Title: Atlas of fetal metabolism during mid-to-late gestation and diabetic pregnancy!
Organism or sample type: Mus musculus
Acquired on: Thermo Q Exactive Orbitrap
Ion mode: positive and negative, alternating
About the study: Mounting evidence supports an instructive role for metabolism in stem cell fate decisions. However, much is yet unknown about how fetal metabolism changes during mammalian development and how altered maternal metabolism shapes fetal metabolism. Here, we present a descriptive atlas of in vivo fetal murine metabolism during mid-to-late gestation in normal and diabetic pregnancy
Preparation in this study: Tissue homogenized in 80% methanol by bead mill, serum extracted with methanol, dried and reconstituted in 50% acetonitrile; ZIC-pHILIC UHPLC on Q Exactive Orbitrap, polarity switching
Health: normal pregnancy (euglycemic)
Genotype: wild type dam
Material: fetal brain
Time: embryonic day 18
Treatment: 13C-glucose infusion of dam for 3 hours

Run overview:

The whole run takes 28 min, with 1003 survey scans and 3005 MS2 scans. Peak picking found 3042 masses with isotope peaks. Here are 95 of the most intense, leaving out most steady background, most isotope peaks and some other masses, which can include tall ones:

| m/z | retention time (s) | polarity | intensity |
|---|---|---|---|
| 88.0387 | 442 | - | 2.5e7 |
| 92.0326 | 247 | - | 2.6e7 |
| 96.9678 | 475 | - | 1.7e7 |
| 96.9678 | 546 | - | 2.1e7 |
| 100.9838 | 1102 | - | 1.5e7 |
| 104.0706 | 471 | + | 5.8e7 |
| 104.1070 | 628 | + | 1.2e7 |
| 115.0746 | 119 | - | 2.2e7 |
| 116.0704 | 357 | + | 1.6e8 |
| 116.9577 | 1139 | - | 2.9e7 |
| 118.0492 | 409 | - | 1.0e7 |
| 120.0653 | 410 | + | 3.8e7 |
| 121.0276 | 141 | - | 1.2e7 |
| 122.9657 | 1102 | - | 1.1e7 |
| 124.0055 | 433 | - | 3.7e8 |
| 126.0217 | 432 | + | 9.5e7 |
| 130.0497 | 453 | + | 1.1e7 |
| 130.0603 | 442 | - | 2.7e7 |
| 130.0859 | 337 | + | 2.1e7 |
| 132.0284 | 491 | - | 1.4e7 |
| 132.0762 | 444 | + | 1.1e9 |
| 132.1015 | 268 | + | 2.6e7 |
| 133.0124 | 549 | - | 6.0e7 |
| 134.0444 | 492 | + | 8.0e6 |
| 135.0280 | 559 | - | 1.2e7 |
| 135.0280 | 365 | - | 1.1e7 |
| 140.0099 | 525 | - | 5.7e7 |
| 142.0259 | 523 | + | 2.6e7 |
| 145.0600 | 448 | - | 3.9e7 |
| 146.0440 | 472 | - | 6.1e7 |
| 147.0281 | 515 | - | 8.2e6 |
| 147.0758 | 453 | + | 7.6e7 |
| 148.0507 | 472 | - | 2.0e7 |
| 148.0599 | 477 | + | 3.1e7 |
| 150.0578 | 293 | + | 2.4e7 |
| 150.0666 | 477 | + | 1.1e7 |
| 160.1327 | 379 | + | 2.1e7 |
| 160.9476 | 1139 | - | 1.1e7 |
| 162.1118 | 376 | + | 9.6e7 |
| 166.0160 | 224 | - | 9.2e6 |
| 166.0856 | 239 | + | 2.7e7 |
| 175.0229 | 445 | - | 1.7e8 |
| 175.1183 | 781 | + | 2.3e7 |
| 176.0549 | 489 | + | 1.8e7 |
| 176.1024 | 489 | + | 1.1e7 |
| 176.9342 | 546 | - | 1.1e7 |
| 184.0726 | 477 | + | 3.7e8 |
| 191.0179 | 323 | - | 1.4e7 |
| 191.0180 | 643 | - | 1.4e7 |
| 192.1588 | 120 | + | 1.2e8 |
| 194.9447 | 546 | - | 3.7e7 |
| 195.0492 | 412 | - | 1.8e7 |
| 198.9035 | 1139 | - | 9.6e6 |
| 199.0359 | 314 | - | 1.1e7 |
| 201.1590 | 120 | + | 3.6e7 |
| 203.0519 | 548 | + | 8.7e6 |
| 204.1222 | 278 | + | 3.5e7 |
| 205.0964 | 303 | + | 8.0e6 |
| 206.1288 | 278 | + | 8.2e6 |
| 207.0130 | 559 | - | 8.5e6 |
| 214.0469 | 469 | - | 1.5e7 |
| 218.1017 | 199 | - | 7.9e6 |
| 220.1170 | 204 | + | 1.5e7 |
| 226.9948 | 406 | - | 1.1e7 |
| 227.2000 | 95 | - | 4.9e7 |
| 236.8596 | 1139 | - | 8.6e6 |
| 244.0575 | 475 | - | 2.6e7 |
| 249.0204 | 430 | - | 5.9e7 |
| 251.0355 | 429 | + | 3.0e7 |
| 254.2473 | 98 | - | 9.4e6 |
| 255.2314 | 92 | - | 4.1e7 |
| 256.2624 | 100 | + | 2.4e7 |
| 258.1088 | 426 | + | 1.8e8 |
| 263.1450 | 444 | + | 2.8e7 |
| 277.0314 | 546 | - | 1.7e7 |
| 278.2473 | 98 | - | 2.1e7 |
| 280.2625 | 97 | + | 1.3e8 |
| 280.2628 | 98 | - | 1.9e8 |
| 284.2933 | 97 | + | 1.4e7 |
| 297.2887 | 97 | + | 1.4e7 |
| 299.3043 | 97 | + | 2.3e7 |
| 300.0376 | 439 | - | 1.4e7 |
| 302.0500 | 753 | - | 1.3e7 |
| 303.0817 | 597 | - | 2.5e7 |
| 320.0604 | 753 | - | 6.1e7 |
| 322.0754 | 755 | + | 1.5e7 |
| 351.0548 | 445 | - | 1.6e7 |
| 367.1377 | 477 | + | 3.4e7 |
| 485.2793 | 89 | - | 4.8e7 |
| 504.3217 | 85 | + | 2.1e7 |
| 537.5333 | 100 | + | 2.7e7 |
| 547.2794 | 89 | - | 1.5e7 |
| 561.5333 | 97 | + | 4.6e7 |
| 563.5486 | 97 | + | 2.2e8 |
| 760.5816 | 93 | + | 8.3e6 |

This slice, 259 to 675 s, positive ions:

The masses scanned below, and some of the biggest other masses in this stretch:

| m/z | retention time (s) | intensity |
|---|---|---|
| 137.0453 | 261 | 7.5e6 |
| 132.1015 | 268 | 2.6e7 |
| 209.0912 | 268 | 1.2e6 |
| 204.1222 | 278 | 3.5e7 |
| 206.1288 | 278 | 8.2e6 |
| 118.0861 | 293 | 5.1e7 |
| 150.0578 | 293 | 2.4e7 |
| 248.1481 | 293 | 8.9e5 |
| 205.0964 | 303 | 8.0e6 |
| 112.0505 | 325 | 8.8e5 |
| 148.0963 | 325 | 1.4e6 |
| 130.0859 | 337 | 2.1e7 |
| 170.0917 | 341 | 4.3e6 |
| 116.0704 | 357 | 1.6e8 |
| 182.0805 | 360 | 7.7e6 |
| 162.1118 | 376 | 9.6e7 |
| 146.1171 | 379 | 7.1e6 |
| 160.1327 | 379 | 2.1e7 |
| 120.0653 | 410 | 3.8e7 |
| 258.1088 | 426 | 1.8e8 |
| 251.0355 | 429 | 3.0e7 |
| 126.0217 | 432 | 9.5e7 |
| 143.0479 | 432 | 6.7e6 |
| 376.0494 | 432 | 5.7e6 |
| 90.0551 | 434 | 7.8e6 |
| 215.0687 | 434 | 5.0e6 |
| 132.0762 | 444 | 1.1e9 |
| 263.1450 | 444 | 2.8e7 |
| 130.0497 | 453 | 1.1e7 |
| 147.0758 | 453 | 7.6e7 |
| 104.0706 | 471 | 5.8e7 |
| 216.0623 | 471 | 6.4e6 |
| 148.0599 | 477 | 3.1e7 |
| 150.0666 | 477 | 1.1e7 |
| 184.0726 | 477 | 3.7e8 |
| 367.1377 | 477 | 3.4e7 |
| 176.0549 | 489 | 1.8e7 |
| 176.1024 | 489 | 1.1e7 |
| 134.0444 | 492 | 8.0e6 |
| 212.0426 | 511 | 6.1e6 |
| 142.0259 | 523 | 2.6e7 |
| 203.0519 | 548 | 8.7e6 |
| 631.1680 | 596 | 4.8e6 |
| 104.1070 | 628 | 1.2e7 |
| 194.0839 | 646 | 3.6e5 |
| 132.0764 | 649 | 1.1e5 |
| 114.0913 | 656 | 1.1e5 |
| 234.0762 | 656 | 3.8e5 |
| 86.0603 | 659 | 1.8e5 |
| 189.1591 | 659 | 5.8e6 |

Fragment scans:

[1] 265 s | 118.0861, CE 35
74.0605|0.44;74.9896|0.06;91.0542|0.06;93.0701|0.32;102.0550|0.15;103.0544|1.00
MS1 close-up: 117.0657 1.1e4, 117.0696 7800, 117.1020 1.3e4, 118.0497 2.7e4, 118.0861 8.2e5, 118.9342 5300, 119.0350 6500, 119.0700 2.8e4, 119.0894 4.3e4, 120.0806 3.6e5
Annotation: The ion is C5H12NO2+. Some main peaks are unassigned, so the spectrum may be mixed.

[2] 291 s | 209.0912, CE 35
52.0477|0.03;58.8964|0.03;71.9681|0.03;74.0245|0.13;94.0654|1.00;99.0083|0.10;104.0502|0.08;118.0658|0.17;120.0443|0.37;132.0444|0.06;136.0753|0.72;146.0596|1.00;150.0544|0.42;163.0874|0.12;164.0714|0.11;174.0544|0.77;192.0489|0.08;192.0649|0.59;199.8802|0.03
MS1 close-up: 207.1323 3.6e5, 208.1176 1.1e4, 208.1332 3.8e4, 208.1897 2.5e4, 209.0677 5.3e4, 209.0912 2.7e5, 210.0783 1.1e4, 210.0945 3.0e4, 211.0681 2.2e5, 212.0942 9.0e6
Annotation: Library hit: Kynurenine; C10H12N2O3; [M+H]+; Nc1ccccc1C(=O)CC(N)C(=O)O. Isomers are not excluded. (Organooxygen compounds).
Assigned peaks: 74.0245 C2H4NO2+ (loss of C8H9NO) | 94.0654 C6H8N+ from *c1ccccc1N | 99.0083 C4H3O3+ (loss of C6H10N2) | 104.0502 C7H6N+ (loss of C3H7NO3) | 118.0658 C8H8N+ (loss of C2H5NO3) | 120.0443 C7H6NO+ from *C(=O)c1ccccc1N | 132.0444 C8H6NO+ (loss of C2H7NO2) | 136.0753 C8H10NO+ from *CC(=O)c1ccccc1N | 146.0596 C9H8NO+ (loss of CH5NO2) | 150.0544 C8H8NO2+ (loss of C2H5NO) | 163.0874 C9H11N2O+ (loss of CH2O2) | 164.0714 C9H10NO2+ (loss of CH3NO) | 174.0544 C10H8NO2+ (loss of H2O + NH3) | 192.0649 C10H10NO3+ (loss of NH3)

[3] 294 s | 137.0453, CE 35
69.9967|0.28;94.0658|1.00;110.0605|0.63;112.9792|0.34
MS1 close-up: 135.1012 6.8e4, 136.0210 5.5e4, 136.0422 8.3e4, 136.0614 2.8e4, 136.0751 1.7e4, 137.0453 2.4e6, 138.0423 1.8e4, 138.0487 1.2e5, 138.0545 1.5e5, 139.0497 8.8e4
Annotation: Ion formula probably C5H5N4O+. Some main peaks are unassigned, so the spectrum may be mixed.

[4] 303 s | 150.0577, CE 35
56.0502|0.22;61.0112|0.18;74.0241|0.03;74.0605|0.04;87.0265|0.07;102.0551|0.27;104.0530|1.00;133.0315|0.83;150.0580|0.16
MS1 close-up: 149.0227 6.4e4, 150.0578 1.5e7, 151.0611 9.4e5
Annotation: Putatively Methionine (C5H11NO2S, [M+H]+): CSCCC(N)C(=O)O A positional isomer or stereoisomer could give the same spectrum. Belongs to Organic acids and derivatives > Carboxylic acids and derivatives.
Assigned peaks: 56.0502 C3H6N+ (loss of C2H6O2S) | 61.0112 C2H5S+ (loss of C3H7NO2) | 74.0241 C2H4NO2+ (loss of C3H8S) | 74.0605 C3H8NO+ (loss of C2H4OS) | 87.0265 C4H7S+ (loss of CH5NO2) | 102.0551 C4H8NO2+ (loss of CH4S) | 104.0530 C4H10NS+ (loss of CH2O2) | 133.0315 C5H9O2S+ (loss of NH3) | 150.0580 C5H12NO2S+ (precursor)

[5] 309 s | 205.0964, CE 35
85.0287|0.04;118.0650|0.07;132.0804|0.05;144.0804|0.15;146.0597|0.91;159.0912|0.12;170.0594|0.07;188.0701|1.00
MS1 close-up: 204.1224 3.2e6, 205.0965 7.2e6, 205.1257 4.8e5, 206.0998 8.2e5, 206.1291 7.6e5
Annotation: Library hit: Tryptophan; C11H12N2O2; [M+H]+; NC(Cc1c[nH]c2ccccc12)C(=O)O. Alternative with the same formula: O=C(O)CNCc1c[nH]c2ccccc12. Compound class: Organoheterocyclic compounds > Indoles and derivatives.
Assigned peaks: 118.0650 C8H8N+ (loss of C3H5NO2) | 132.0804 C9H10N+ (loss of C2H3NO2) | 144.0804 C10H10N+ (loss of CH3NO2) | 146.0597 C9H8NO+ (loss of C2H5NO) | 159.0912 C10H11N2+ (loss of CH2O2) | 170.0594 C11H8NO+ (loss of H2O + NH3) | 188.0701 C11H10NO2+ (loss of NH3)

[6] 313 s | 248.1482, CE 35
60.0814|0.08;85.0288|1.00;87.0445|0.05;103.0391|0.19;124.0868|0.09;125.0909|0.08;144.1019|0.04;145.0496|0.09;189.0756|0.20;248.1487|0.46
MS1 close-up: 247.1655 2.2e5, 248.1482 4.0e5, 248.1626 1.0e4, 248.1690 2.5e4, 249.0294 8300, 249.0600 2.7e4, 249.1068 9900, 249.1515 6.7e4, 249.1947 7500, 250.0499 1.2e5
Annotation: Lipid CAR 4:0;O (C11H21NO5, [M+H]+), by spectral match. Compound class: acylcarnitine.
Assigned peaks: 60.0814 C3H10N+ (loss of C8H12O5) | 85.0288 C4H5O2+ (loss of C7H17NO3) | 103.0391 C4H7O3+ (loss of C7H15NO2) | 144.1019 C7H14NO2+ (loss of C4H8O3) | 189.0756 C8H13O5+ (loss of C3H9N) | 248.1487 C11H22NO5+ (precursor)

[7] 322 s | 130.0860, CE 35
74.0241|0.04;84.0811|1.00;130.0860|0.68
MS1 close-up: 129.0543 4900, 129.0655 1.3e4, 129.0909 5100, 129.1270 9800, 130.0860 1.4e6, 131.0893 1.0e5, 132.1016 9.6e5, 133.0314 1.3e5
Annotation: The ion is C6H12NO2+.
Assigned peaks: 84.0811 C5H10N+ (loss of CH2O2) | 130.0860 C6H12NO2+ (precursor)

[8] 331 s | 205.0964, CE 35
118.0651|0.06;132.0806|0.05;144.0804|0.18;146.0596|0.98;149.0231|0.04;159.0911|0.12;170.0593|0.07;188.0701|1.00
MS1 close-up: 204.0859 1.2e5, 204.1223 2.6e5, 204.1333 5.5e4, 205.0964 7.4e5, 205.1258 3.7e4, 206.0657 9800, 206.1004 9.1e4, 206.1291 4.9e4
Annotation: Level 2: Tryptophan | C11H12N2O2 | [M+H]+ | NC(Cc1c[nH]c2ccccc12)C(=O)O The isomer O=C(O)CNCc1c[nH]c2ccccc12 fits about as well. Belongs to Indoles and derivatives.
Assigned peaks: 118.0651 C8H8N+ (loss of C3H5NO2) | 132.0806 C9H10N+ (loss of C2H3NO2) | 144.0804 C10H10N+ (loss of CH3NO2) | 146.0596 C9H8NO+ (loss of C2H5NO) | 159.0911 C10H11N2+ (loss of CH2O2) | 170.0593 C11H8NO+ (loss of H2O + NH3) | 188.0701 C11H10NO2+ (loss of NH3)

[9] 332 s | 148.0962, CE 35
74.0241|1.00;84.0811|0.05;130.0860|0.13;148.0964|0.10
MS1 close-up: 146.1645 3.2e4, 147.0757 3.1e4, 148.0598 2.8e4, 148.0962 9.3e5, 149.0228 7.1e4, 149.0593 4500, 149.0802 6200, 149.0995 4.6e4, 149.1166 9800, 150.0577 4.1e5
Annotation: Formula C6H13NO3, ion [M+H]+. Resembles Hydroxyisoleucine (CC(O)C(C)C(N)C(=O)O) but not peak for peak; possibly an isomer. (Carboxylic acids and derivatives).
Assigned peaks: 74.0241 C2H4NO2+ (loss of C4H10O) | 84.0811 C5H10N+ (loss of CH2O2 + H2O) | 130.0860 C6H12NO2+ (loss of H2O) | 148.0964 C6H14NO3+ (precursor)

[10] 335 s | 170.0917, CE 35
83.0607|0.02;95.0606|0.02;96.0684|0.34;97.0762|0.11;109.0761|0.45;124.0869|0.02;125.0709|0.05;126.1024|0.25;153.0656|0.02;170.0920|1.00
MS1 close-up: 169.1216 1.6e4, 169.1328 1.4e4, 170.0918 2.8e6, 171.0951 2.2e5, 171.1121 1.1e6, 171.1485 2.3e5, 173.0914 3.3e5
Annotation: Putatively 3-methylhistidine (C7H11N3O2, [M+H]+): OC(=O)C(N)Cc1cncn1C The isomer 1-Methyl-L-histidine (Cn1cnc(CC(N)C(=O)O)c1) fits about as well. Belongs to Organic acids and derivatives / Carboxylic acids and derivatives.
Assigned peaks: 83.0607 C4H7N2+ (loss of C3H5NO2) | 95.0606 C5H7N2+ (loss of C2H5NO2) | 97.0762 C5H9N2+ (loss of C2H3NO2) | 109.0761 C6H9N2+ (loss of CH3NO2) | 124.0869 C6H10N3+ (loss of CH2O2) | 125.0709 C6H9N2O+ (loss of CH3NO) | 126.1024 C6H12N3+ (loss of CO2) | 153.0656 C7H9N2O2+ (loss of NH3) | 170.0920 C7H12N3O2+ (precursor)

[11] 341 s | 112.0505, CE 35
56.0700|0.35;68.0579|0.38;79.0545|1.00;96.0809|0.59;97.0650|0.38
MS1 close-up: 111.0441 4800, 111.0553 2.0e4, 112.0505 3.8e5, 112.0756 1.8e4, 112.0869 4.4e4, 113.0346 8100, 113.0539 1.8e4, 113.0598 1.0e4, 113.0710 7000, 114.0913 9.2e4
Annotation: The ion is C4H6N3O+. This scan alone may not settle the call. Some main peaks are unassigned, so the spectrum may be mixed.

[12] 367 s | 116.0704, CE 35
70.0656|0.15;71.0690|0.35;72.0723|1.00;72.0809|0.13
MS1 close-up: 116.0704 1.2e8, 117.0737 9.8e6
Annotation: Ion formula probably C5H10NO2+. Some main peaks are unassigned, so the spectrum may be mixed.

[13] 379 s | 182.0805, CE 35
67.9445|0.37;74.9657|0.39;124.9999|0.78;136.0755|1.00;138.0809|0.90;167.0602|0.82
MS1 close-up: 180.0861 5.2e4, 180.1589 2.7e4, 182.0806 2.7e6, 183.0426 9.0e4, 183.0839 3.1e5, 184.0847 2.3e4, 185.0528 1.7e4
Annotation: C9H12NO3+; most likely C9H11NO3 as [M+H]+. No structure assigned. Some main peaks are unassigned, so the spectrum may be mixed.

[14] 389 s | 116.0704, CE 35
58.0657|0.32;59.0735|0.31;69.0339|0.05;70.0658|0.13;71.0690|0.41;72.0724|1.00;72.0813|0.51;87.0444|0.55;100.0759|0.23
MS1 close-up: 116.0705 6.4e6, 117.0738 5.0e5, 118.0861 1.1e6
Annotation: C5H10NO2+; most likely C5H9NO2 as [M+H]+. No structure assigned.
Possible structures for C5H9NO2 [M+H]+ (probability): Proline, O=C(O)C1CCCN1, p=39% | something else, p=61%
Assigned peaks: 58.0657 C3H8N+ (loss of C2H2O2) | 69.0339 C4H5O+ (loss of CH5NO) | 70.0658 C4H8N+ (loss of CH2O2) | 72.0813 C4H10N+ (loss of CO2) | 87.0444 C4H7O2+ (loss of CH3N)

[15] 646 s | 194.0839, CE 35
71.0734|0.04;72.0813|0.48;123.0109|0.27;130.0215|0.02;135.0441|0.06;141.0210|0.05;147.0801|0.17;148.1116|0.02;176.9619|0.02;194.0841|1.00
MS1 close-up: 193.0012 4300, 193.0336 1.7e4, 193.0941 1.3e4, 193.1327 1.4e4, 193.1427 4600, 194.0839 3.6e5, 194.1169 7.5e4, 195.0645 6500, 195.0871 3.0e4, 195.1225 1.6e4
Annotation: Ion formula probably C7H16NO3S+.
Assigned peaks: 72.0813 C4H10N+ (loss of C3H6O3S) | 123.0109 C3H7O3S+ (loss of C4H9N) | 194.0841 C7H16NO3S+ (precursor)

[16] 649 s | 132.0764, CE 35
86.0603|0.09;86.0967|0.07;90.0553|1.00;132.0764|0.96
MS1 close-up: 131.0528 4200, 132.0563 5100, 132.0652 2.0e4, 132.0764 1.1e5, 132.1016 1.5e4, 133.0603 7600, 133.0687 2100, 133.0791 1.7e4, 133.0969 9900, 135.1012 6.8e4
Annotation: Low-mass fragments fit 90.0553 C3H8NO2+, 86.0603 C4H8NO+. Formula: undetermined. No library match.

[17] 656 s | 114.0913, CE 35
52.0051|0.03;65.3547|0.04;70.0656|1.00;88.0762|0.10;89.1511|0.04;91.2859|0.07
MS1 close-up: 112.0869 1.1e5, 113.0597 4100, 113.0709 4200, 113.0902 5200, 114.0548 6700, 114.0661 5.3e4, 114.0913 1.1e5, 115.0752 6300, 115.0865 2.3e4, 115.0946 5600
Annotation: C6H12NO+; most likely C6H11NO as [M+H]+. No structure assigned.
Possible structures for C6H11NO [M+H]+ (probability): 2,4,5-trimethyl-2,5-dihydro-1,3-oxazole, CC1=NC(C)OC1C, p=26% | something else, p=74%
Assigned peaks: 70.0656 C4H8N+ (loss of C2H4O) | 88.0762 C4H10NO+ (loss of C2H2)

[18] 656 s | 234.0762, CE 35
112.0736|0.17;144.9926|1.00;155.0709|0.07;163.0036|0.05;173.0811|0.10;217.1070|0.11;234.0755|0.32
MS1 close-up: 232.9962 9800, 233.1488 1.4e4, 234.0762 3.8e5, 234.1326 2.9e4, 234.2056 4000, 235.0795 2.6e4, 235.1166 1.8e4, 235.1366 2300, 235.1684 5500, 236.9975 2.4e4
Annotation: [M+Na]+ of C7H17NO4S; best candidate, uncertain: C[N+](C)(CCO)CCCS(=O)(=O)[O-]. Class: Organic sulfonic acids and derivatives.
Possible structures for C7H17NO4S [M+Na]+ (probability): C[N+](C)(CCO)CCCS(=O)(=O)[O-], p=59% | something else, p=41%
Assigned peaks: 112.0736 C4H11NNaO+ (loss of C3H6O3S) | 144.9926 C3H6NaO3S+ (loss of C4H11NO) | 163.0036 C3H8NaO4S+ (loss of C4H9N) | 234.0755 C7H17NNaO4S+ (precursor)

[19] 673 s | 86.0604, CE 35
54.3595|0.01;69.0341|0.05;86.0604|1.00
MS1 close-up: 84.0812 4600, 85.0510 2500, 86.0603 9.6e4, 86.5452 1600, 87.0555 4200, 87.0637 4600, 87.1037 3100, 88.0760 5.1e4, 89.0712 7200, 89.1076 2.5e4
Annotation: The ion is C4H8NO+. This ion alone may not settle the call.
Assigned peaks: 69.0341 C4H5O+ (loss of NH3) | 86.0604 C4H8NO+ (precursor)

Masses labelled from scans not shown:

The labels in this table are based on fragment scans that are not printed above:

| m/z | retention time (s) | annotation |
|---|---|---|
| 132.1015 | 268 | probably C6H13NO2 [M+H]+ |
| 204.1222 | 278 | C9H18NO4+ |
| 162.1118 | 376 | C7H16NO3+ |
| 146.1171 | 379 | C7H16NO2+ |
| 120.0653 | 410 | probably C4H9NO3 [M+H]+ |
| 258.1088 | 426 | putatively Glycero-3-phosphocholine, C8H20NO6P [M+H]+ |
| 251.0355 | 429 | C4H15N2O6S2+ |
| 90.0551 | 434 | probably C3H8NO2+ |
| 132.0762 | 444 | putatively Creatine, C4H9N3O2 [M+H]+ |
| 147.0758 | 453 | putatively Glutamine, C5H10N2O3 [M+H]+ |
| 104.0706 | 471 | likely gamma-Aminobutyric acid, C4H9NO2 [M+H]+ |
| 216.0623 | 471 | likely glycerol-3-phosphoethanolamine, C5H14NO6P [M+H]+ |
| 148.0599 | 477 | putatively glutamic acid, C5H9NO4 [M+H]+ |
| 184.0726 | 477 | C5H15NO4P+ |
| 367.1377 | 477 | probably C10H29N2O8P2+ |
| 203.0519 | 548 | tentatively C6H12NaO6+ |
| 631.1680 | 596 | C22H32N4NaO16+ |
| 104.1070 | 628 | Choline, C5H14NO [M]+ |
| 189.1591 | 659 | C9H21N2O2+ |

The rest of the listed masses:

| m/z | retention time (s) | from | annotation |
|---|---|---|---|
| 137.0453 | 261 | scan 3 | tentatively C5H5N4O+ (the spectrum may be mixed) |
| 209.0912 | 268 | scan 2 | putatively Kynurenine, C10H12N2O3 [M+H]+ |
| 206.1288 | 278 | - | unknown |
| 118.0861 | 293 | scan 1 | probably C5H12NO2+ (the spectrum may be mixed) |
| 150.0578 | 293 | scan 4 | putatively Methionine, C5H11NO2S [M+H]+ |
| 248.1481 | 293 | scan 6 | putatively CAR 4:0;O, C11H21NO5 [M+H]+ |
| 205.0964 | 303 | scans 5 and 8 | putatively Tryptophan or an isomer, C11H12N2O2 [M+H]+ |
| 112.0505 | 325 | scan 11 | probably C4H6N3O+ (the spectrum may be mixed) |
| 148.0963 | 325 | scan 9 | tentatively Hydroxyisoleucine or an isomer, C6H13NO3 [M+H]+ |
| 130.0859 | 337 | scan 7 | C6H12NO2+ |
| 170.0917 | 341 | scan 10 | putatively 3-methylhistidine or an isomer, C7H11N3O2 [M+H]+ |
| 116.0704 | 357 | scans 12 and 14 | probably C5H9NO2 [M+H]+ |
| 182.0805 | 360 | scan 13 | probably C9H11NO3 [M+H]+ (the spectrum may be mixed) |
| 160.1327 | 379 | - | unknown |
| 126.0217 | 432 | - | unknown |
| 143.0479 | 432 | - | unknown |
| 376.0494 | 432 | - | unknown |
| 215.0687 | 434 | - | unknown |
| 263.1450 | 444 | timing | probably [2M+H]+ of the molecule that gives 132.0762 (putatively Creatine) |
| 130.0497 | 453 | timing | probably [M+H-NH3]+ of the molecule that gives 147.0758 (putatively Glutamine) |
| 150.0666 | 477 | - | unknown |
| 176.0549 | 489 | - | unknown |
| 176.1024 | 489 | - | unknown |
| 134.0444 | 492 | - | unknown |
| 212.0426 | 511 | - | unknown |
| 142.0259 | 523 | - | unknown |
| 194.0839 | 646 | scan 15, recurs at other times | tentatively C7H16NO3S+ (perhaps background, or a peak's tail) |
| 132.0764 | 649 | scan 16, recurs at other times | unknown (perhaps background, or a peak's tail) |
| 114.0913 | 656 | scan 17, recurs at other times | probably C6H11NO [M+H]+ (perhaps background, or a peak's tail) |
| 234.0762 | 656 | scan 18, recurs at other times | tentatively C[N+](C)(CCO)CCCS(=O)(=O)[O-], C7H17NO4S [M+Na]+, usually a lab contaminant (perhaps background, or a peak's tail) |
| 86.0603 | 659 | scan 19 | probably C4H8NO+ |

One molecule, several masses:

- At 444 s, 2 masses probably come from one molecule, putatively Creatine (C4H9N3O2): 132.0762 [M+H]+ and 263.1450 [2M+H]+.
- At 453 s, 2 masses probably come from one molecule, putatively Glutamine (C5H10N2O3): 147.0758 [M+H]+ and 130.0497 [M+H-NH3]+.